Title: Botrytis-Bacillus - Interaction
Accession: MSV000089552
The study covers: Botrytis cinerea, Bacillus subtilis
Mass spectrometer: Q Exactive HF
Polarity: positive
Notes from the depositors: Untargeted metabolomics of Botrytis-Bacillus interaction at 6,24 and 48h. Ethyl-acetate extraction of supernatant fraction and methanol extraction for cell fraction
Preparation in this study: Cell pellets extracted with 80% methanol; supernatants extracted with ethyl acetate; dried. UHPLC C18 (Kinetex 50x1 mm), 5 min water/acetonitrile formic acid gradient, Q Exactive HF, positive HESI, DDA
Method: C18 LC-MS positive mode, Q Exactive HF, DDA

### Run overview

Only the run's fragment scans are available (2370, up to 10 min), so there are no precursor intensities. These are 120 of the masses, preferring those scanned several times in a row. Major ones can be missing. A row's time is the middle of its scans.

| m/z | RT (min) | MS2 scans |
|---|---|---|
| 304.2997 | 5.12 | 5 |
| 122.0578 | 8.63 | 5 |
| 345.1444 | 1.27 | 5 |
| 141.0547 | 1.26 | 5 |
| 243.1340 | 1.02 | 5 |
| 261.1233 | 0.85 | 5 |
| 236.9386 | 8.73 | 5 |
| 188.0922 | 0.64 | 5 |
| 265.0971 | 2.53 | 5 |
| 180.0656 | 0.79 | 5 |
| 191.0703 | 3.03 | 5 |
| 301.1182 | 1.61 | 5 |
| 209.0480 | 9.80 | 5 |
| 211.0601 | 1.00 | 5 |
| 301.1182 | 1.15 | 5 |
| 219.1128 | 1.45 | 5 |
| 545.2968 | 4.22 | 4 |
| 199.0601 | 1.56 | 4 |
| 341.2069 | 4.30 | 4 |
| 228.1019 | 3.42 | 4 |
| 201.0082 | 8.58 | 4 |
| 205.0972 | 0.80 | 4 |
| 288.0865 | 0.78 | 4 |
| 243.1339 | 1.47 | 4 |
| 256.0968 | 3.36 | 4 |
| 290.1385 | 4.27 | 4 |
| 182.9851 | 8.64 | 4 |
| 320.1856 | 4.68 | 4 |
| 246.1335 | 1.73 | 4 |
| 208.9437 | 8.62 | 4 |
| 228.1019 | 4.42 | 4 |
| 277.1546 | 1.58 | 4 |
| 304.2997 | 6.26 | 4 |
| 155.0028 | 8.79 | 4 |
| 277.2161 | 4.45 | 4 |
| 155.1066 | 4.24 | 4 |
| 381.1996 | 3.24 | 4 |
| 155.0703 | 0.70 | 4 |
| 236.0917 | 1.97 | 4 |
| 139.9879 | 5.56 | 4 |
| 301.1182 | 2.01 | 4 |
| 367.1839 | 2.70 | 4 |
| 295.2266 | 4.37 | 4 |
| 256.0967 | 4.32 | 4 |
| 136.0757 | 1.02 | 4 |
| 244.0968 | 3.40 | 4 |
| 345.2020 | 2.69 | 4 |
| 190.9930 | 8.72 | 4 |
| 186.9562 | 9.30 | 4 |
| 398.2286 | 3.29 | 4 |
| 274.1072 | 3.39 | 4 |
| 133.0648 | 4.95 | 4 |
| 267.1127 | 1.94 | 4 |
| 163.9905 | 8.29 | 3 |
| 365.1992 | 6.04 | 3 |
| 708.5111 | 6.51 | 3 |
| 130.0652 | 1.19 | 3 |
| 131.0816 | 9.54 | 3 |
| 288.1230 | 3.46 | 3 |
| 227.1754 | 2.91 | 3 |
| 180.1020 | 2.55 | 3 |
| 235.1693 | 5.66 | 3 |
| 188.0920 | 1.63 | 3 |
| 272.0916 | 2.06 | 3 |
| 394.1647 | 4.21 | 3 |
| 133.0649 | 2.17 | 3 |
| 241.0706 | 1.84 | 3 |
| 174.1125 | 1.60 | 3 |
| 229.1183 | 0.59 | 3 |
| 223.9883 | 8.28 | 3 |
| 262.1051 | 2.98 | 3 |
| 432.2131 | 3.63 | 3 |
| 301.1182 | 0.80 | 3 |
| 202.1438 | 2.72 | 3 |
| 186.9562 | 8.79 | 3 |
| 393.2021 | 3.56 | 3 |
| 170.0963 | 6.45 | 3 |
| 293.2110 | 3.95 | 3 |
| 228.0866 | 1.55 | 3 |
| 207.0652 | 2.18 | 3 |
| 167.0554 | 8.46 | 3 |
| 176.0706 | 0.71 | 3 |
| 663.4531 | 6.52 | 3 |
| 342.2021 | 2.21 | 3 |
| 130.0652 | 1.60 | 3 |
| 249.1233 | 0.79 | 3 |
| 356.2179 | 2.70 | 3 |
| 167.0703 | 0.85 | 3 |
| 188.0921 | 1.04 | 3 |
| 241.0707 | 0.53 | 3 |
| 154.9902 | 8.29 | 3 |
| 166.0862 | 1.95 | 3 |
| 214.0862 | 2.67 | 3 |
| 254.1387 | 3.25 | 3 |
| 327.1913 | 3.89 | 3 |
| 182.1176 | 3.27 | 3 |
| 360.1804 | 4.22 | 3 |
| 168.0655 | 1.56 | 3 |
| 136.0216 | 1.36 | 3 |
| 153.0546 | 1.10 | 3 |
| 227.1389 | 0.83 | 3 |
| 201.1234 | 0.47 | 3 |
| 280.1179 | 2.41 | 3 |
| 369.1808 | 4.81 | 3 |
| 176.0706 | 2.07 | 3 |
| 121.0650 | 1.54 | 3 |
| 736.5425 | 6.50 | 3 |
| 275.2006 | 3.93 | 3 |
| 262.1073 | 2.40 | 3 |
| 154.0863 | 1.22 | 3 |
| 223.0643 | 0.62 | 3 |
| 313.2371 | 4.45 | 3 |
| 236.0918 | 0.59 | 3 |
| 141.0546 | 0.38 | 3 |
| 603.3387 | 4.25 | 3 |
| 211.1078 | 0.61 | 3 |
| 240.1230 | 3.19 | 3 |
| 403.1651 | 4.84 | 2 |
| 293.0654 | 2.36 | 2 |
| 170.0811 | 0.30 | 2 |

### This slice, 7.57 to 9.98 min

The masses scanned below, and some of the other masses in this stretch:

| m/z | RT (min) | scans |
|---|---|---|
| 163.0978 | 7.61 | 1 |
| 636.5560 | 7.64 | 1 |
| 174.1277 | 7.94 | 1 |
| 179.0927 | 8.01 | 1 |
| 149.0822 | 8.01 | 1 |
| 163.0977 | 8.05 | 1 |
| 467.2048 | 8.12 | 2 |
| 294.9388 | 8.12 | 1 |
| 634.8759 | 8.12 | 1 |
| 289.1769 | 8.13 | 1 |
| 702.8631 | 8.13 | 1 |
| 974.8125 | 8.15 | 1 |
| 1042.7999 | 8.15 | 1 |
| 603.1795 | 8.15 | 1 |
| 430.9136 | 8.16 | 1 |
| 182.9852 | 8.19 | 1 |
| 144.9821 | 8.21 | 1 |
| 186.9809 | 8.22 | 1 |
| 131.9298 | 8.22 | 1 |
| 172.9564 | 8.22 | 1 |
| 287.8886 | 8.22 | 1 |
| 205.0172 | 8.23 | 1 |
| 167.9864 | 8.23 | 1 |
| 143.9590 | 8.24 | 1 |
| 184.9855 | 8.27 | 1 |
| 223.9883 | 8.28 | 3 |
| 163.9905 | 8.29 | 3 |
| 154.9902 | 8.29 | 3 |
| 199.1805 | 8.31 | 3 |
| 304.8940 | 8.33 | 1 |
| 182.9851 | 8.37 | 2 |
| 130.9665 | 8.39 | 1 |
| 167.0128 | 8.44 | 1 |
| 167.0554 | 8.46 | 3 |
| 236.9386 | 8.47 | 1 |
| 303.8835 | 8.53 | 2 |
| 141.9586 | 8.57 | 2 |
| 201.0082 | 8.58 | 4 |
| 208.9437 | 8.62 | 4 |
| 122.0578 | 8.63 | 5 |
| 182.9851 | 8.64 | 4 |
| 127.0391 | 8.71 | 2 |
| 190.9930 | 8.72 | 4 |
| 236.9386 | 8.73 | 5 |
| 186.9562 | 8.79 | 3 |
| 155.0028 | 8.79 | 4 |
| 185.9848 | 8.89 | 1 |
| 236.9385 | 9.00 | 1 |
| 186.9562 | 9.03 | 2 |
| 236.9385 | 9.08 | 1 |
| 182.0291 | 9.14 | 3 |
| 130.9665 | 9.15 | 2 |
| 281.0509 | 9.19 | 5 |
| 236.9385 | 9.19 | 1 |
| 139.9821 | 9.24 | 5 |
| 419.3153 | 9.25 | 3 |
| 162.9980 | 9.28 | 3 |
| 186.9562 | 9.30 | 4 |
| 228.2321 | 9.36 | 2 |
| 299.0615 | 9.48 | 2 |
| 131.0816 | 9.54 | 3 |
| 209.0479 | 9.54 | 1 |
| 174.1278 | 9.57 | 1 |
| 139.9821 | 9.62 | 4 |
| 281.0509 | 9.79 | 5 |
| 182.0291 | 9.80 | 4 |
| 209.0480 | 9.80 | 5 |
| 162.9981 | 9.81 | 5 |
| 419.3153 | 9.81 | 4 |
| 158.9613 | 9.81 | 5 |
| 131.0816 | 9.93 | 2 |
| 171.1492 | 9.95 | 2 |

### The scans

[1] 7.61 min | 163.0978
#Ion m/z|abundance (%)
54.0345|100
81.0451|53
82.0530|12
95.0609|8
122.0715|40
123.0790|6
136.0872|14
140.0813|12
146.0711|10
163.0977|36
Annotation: Composition C8H11N4+; not identified further. Confidence 1.00.
Peak formulas, by exact mass:
  m/z 163.0977 C8H11N4+ (precursor)
  m/z 146.0711 C8H8N3+
  m/z 136.0872 C7H10N3+
  m/z 122.0715 C6H8N3+
  m/z 95.0609 C5H7N2+
  m/z 81.0451 C4H5N2+
  m/z 54.0345 C3H4N+

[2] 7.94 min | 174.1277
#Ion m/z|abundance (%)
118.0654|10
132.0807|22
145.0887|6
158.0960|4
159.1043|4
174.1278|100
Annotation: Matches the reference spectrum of 2,2,4-Trimethyl-1,2-dihydroquinoline. Formula C12H15N, ion [M+H]+, structure CC1=CC(C)(C)Nc2ccccc21. Belongs to Organoheterocyclic compounds > Quinolines and derivatives.
Peak formulas, by exact mass:
  m/z 174.1278 C12H16N+ (precursor)
  m/z 159.1043 C11H13N+•
  m/z 158.0960 C11H12N+
  m/z 145.0887 C10H11N+•
  m/z 132.0807 C9H10N+
  m/z 118.0654 C8H8N+

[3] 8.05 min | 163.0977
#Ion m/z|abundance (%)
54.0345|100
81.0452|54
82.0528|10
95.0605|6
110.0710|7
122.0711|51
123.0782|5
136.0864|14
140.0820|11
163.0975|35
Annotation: Composition C8H11N4+; not identified further. Confidence 1.00.
Peak formulas, by exact mass:
  m/z 163.0975 C8H11N4+ (precursor)
  m/z 136.0864 C7H10N3+
  m/z 122.0711 C6H8N3+
  m/z 110.0710 C5H8N3+
  m/z 95.0605 C5H7N2+
  m/z 81.0452 C4H5N2+
  m/z 54.0345 C3H4N+

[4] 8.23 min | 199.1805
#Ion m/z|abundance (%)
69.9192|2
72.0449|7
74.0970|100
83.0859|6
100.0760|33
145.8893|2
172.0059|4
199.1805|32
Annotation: C11H23N2O+; most likely C11H22N2O as [M+H]+. No structure assigned. Confidence 0.96. Class: Organic carbonic acids and derivatives.
Peak formulas, by exact mass:
  m/z 199.1805 C11H23N2O+ (precursor)
  m/z 100.0760 C5H10NO+
  m/z 83.0859 C6H11+
  m/z 74.0970 C4H12N+
  m/z 72.0449 C3H6NO+
Ranked candidates for C11H22N2O [M+H]+:
  0.20 3-cyclohexyl-1,1-diethylurea, CCN(CC)C(=O)NC1CCCCC1
  0.80 none of these

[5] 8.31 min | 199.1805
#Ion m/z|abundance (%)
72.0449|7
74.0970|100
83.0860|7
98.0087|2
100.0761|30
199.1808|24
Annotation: C11H23N2O+; most likely C11H22N2O as [M+H]+. No structure assigned. Confidence 0.96. Class: Organic carbonic acids and derivatives.
Peak formulas, by exact mass:
  m/z 199.1808 C11H23N2O+ (precursor)
  m/z 100.0761 C5H10NO+
  m/z 83.0860 C6H11+
  m/z 74.0970 C4H12N+
  m/z 72.0449 C3H6NO+
Ranked candidates for C11H22N2O [M+H]+:
  0.20 3-cyclohexyl-1,1-diethylurea, CCN(CC)C(=O)NC1CCCCC1
  0.80 none of these

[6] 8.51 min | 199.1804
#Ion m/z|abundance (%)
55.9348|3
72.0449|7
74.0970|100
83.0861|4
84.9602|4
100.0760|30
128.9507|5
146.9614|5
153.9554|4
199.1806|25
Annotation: C11H23N2O+; most likely C11H22N2O as [M+H]+. No structure assigned. Confidence 0.95. Class: Organic carbonic acids and derivatives.
Peak formulas, by exact mass:
  m/z 199.1806 C11H23N2O+ (precursor)
  m/z 100.0760 C5H10NO+
  m/z 83.0861 C6H11+
  m/z 74.0970 C4H12N+
  m/z 72.0449 C3H6NO+
Ranked candidates for C11H22N2O [M+H]+:
  0.20 3-cyclohexyl-1,1-diethylurea, CCN(CC)C(=O)NC1CCCCC1
  0.80 none of these

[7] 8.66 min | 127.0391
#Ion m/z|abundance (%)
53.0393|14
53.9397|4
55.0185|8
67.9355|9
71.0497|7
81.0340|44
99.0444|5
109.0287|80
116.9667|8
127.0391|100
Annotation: Composition C6H7O3+; not identified further. Confidence 1.00.
Peak formulas, by exact mass:
  m/z 127.0391 C6H7O3+ (precursor)
  m/z 109.0287 C6H5O2+
  m/z 99.0444 C5H7O2+
  m/z 81.0340 C5H5O+
  m/z 71.0497 C4H7O+
  m/z 55.0185 C3H3O+
  m/z 53.0393 C4H5+

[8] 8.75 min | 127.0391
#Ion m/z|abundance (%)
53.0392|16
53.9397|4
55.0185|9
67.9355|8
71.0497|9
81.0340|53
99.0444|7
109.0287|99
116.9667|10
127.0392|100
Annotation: Composition C6H7O3+; not identified further. Confidence 1.00.
Peak formulas, by exact mass:
  m/z 127.0392 C6H7O3+ (precursor)
  m/z 109.0287 C6H5O2+
  m/z 99.0444 C5H7O2+
  m/z 81.0340 C5H5O+
  m/z 71.0497 C4H7O+
  m/z 55.0185 C3H3O+
  m/z 53.0392 C4H5+

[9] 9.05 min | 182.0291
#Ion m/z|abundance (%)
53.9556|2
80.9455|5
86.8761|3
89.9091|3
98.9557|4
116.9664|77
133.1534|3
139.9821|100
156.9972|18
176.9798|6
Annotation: Likely inorganic or metal-containing ion. Confidence 0.80.

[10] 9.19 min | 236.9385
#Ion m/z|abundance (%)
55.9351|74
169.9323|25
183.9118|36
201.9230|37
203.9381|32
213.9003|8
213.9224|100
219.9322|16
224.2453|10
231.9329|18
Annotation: Likely inorganic or metal-containing ion. Confidence 0.80.

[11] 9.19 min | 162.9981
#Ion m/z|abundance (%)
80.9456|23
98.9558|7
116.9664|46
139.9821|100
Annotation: Likely inorganic or metal-containing ion. Confidence 0.80.

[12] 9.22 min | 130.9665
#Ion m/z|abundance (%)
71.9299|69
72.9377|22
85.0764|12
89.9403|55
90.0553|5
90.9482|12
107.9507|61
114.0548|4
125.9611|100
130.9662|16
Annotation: Likely inorganic or metal-containing ion. Confidence 0.80.

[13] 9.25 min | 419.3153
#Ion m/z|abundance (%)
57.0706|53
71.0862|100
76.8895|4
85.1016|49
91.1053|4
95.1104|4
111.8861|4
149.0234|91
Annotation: C26H43O4+; most likely C26H42O4 as [M+H]+. No structure assigned. Confidence 0.98. Class: Benzene and substituted derivatives.
Peak formulas, by exact mass:
  m/z 149.0234 C8H5O3+
  m/z 85.1016 C6H13+
  m/z 71.0862 C5H11+
  m/z 57.0706 C4H9+

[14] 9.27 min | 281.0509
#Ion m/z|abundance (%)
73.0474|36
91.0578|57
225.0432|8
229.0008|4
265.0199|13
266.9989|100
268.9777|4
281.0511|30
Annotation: Likely siloxane background ion. Confidence 0.95.

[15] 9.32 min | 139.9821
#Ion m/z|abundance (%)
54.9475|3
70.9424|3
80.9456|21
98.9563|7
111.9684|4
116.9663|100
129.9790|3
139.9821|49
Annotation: Likely inorganic or metal-containing ion. Confidence 0.80.

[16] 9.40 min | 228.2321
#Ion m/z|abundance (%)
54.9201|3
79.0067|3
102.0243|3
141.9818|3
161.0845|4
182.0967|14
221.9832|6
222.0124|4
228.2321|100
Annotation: Tentative composition C14H30NO+. A better scan would help confirm this.

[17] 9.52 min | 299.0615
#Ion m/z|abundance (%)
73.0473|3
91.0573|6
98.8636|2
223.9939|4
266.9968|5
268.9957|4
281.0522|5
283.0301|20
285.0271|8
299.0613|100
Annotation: Likely metal adduct ion. Confidence 0.52.

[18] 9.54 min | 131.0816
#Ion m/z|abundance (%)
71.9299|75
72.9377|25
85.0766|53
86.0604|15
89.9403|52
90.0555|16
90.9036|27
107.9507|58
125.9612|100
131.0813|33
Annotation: C5H11N2O2+; most likely C5H10N2O2 as [M+H]+. No structure assigned. Some main peaks are unassigned, so the spectrum may be mixed.

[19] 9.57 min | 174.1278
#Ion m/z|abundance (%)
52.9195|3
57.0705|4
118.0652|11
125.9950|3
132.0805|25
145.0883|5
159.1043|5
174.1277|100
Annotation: Likely 2,2,4-Trimethyl-1,2-dihydroquinoline, CC1=CC(C)(C)Nc2ccccc21 or a close isomer (C12H15N, [M+H]+). Confidence 0.74.
Peak formulas, by exact mass:
  m/z 174.1277 C12H16N+ (precursor)
  m/z 159.1043 C11H13N+•
  m/z 145.0883 C10H11N+•
  m/z 132.0805 C9H10N+
  m/z 118.0652 C8H8N+
  m/z 57.0705 C4H9+
Ranked candidates for C12H15N [M+H]+:
  0.40 2,2,4-Trimethyl-1,2-dihydroquinoline, CC1=CC(C)(C)Nc2ccccc21
  0.60 none of these

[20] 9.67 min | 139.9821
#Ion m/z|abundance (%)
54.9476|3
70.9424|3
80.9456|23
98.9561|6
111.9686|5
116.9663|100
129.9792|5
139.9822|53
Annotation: Likely inorganic or metal-containing ion. Confidence 0.80.

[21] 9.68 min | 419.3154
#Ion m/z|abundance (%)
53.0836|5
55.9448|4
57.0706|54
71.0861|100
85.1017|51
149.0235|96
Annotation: C26H43O4+; most likely C26H42O4 as [M+H]+. No structure assigned. Confidence 0.98. Class: Benzene and substituted derivatives.
Peak formulas, by exact mass:
  m/z 149.0235 C8H5O3+
  m/z 85.1017 C6H13+
  m/z 71.0861 C5H11+
  m/z 57.0706 C4H9+

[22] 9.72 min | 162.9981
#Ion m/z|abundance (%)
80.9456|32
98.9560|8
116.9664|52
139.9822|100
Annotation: Likely inorganic or metal-containing ion. Confidence 0.80.

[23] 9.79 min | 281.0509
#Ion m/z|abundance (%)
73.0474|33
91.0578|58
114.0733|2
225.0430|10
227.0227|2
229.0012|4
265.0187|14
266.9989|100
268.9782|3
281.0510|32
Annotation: Likely siloxane background ion. Confidence 0.95.

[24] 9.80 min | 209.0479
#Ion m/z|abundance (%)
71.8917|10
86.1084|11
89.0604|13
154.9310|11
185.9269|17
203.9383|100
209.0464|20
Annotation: Likely inorganic or metal-containing ion. A better scan would help confirm this. Confidence 0.78.

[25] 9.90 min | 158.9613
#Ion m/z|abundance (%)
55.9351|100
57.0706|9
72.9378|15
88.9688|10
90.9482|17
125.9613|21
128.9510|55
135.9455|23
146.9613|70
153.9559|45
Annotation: Likely salt cluster ion. Confidence 0.80.

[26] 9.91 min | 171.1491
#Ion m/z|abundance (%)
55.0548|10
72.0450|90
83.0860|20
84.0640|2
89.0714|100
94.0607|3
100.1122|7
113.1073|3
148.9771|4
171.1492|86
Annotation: C9H19N2O+; most likely C9H18N2O as [M+H]+. No structure assigned. Confidence 0.90.
Peak formulas, by exact mass:
  m/z 171.1492 C9H19N2O+ (precursor)
  m/z 100.1122 C6H14N+
  m/z 89.0714 C3H9N2O+
  m/z 83.0860 C6H11+
  m/z 72.0450 C3H6NO+
  m/z 55.0548 C4H7+
Ranked candidates for C9H18N2O [M+H]+:
  0.28 3-Cyclohexyl-1,1-dimethylurea, CN(C)C(=O)NC1CCCCC1
  0.72 none of these

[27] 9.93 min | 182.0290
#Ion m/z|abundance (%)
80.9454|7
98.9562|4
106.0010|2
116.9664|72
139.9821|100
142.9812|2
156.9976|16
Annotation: Likely inorganic or metal-containing ion. Confidence 0.80.

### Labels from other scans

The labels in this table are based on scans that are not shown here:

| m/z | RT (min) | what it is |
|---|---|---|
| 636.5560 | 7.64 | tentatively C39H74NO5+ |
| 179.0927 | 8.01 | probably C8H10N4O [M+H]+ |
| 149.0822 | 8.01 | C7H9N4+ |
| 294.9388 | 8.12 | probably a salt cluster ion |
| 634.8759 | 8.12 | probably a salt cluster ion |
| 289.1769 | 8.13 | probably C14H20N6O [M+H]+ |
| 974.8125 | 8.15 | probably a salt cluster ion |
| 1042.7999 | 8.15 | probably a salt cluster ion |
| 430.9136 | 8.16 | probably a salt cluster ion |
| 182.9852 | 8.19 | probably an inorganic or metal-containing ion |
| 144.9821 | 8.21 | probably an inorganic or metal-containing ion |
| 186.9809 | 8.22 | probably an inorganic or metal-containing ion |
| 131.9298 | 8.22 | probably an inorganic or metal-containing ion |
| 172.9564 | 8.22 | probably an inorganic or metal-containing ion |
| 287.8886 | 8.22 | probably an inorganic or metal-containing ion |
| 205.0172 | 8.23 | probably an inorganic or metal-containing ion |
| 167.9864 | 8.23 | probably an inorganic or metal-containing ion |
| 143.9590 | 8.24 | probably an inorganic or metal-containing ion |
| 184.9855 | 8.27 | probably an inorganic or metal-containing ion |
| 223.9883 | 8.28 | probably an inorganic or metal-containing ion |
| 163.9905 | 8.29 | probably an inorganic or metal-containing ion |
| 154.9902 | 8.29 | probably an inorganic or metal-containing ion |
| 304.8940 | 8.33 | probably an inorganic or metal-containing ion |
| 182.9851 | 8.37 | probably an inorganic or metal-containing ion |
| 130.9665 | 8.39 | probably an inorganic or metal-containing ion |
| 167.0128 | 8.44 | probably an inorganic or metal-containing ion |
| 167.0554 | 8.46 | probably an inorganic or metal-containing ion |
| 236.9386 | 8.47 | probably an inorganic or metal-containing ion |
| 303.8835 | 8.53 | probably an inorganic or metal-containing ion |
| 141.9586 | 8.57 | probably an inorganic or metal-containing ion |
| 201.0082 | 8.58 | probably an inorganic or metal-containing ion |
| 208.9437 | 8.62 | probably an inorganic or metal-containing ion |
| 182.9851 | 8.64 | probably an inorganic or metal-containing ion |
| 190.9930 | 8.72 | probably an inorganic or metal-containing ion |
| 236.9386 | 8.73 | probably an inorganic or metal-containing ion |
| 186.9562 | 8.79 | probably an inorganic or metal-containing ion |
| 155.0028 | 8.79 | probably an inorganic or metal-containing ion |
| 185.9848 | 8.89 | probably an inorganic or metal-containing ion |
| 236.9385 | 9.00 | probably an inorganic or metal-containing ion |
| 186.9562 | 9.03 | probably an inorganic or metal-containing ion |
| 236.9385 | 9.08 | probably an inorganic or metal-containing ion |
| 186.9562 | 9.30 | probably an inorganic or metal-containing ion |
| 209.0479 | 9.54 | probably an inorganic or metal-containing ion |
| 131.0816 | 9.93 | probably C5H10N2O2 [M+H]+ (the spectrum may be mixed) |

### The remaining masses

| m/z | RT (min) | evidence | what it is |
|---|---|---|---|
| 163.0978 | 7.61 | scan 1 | C8H11N4+ |
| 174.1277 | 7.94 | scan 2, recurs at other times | putatively 2,2,4-Trimethyl-1,2-dihydroquinoline, C12H15N [M+H]+, usually a lab contaminant (perhaps background, or a peak's tail) |
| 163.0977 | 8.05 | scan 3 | C8H11N4+ |
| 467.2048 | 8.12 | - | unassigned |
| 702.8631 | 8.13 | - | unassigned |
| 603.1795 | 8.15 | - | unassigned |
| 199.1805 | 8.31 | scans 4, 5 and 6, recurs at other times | probably C11H22N2O [M+H]+ (perhaps background, or a peak's tail) |
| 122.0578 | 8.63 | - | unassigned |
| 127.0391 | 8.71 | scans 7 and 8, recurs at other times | C6H7O3+ (perhaps background, or a peak's tail) |
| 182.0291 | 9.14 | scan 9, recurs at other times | probably an inorganic or metal-containing ion (perhaps background, or a peak's tail) |
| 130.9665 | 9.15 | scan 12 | probably an inorganic or metal-containing ion |
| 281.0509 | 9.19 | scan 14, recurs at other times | probably a siloxane background ion (perhaps background, or a peak's tail) |
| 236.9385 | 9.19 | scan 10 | probably an inorganic or metal-containing ion |
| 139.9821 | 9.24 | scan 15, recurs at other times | probably an inorganic or metal-containing ion (perhaps background, or a peak's tail) |
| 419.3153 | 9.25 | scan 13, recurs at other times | probably C26H42O4 [M+H]+ (perhaps background, or a peak's tail) |
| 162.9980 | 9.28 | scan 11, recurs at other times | probably an inorganic or metal-containing ion (perhaps background, or a peak's tail) |
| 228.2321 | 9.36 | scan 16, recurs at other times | tentatively C14H30NO+ (perhaps background, or a peak's tail) |
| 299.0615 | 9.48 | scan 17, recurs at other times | probably a metal adduct ion (perhaps background, or a peak's tail) |
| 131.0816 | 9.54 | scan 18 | probably C5H10N2O2 [M+H]+ (the spectrum may be mixed) |
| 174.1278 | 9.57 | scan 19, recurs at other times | likely 2,2,4-Trimethyl-1,2-dihydroquinoline or an isomer, C12H15N [M+H]+, usually a lab contaminant (perhaps background, or a peak's tail) |
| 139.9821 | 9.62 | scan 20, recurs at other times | probably an inorganic or metal-containing ion (perhaps background, or a peak's tail) |
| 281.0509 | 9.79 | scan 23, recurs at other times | probably a siloxane background ion (perhaps background, or a peak's tail) |
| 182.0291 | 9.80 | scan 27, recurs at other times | probably an inorganic or metal-containing ion (perhaps background, or a peak's tail) |
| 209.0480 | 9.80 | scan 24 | probably an inorganic or metal-containing ion |
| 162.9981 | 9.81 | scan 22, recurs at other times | probably an inorganic or metal-containing ion (perhaps background, or a peak's tail) |
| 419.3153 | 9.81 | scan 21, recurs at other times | probably C26H42O4 [M+H]+ (perhaps background, or a peak's tail) |
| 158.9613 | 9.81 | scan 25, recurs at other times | probably a salt cluster ion (perhaps background, or a peak's tail) |
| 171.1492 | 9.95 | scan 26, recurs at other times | probably C9H18N2O [M+H]+ (perhaps background, or a peak's tail) |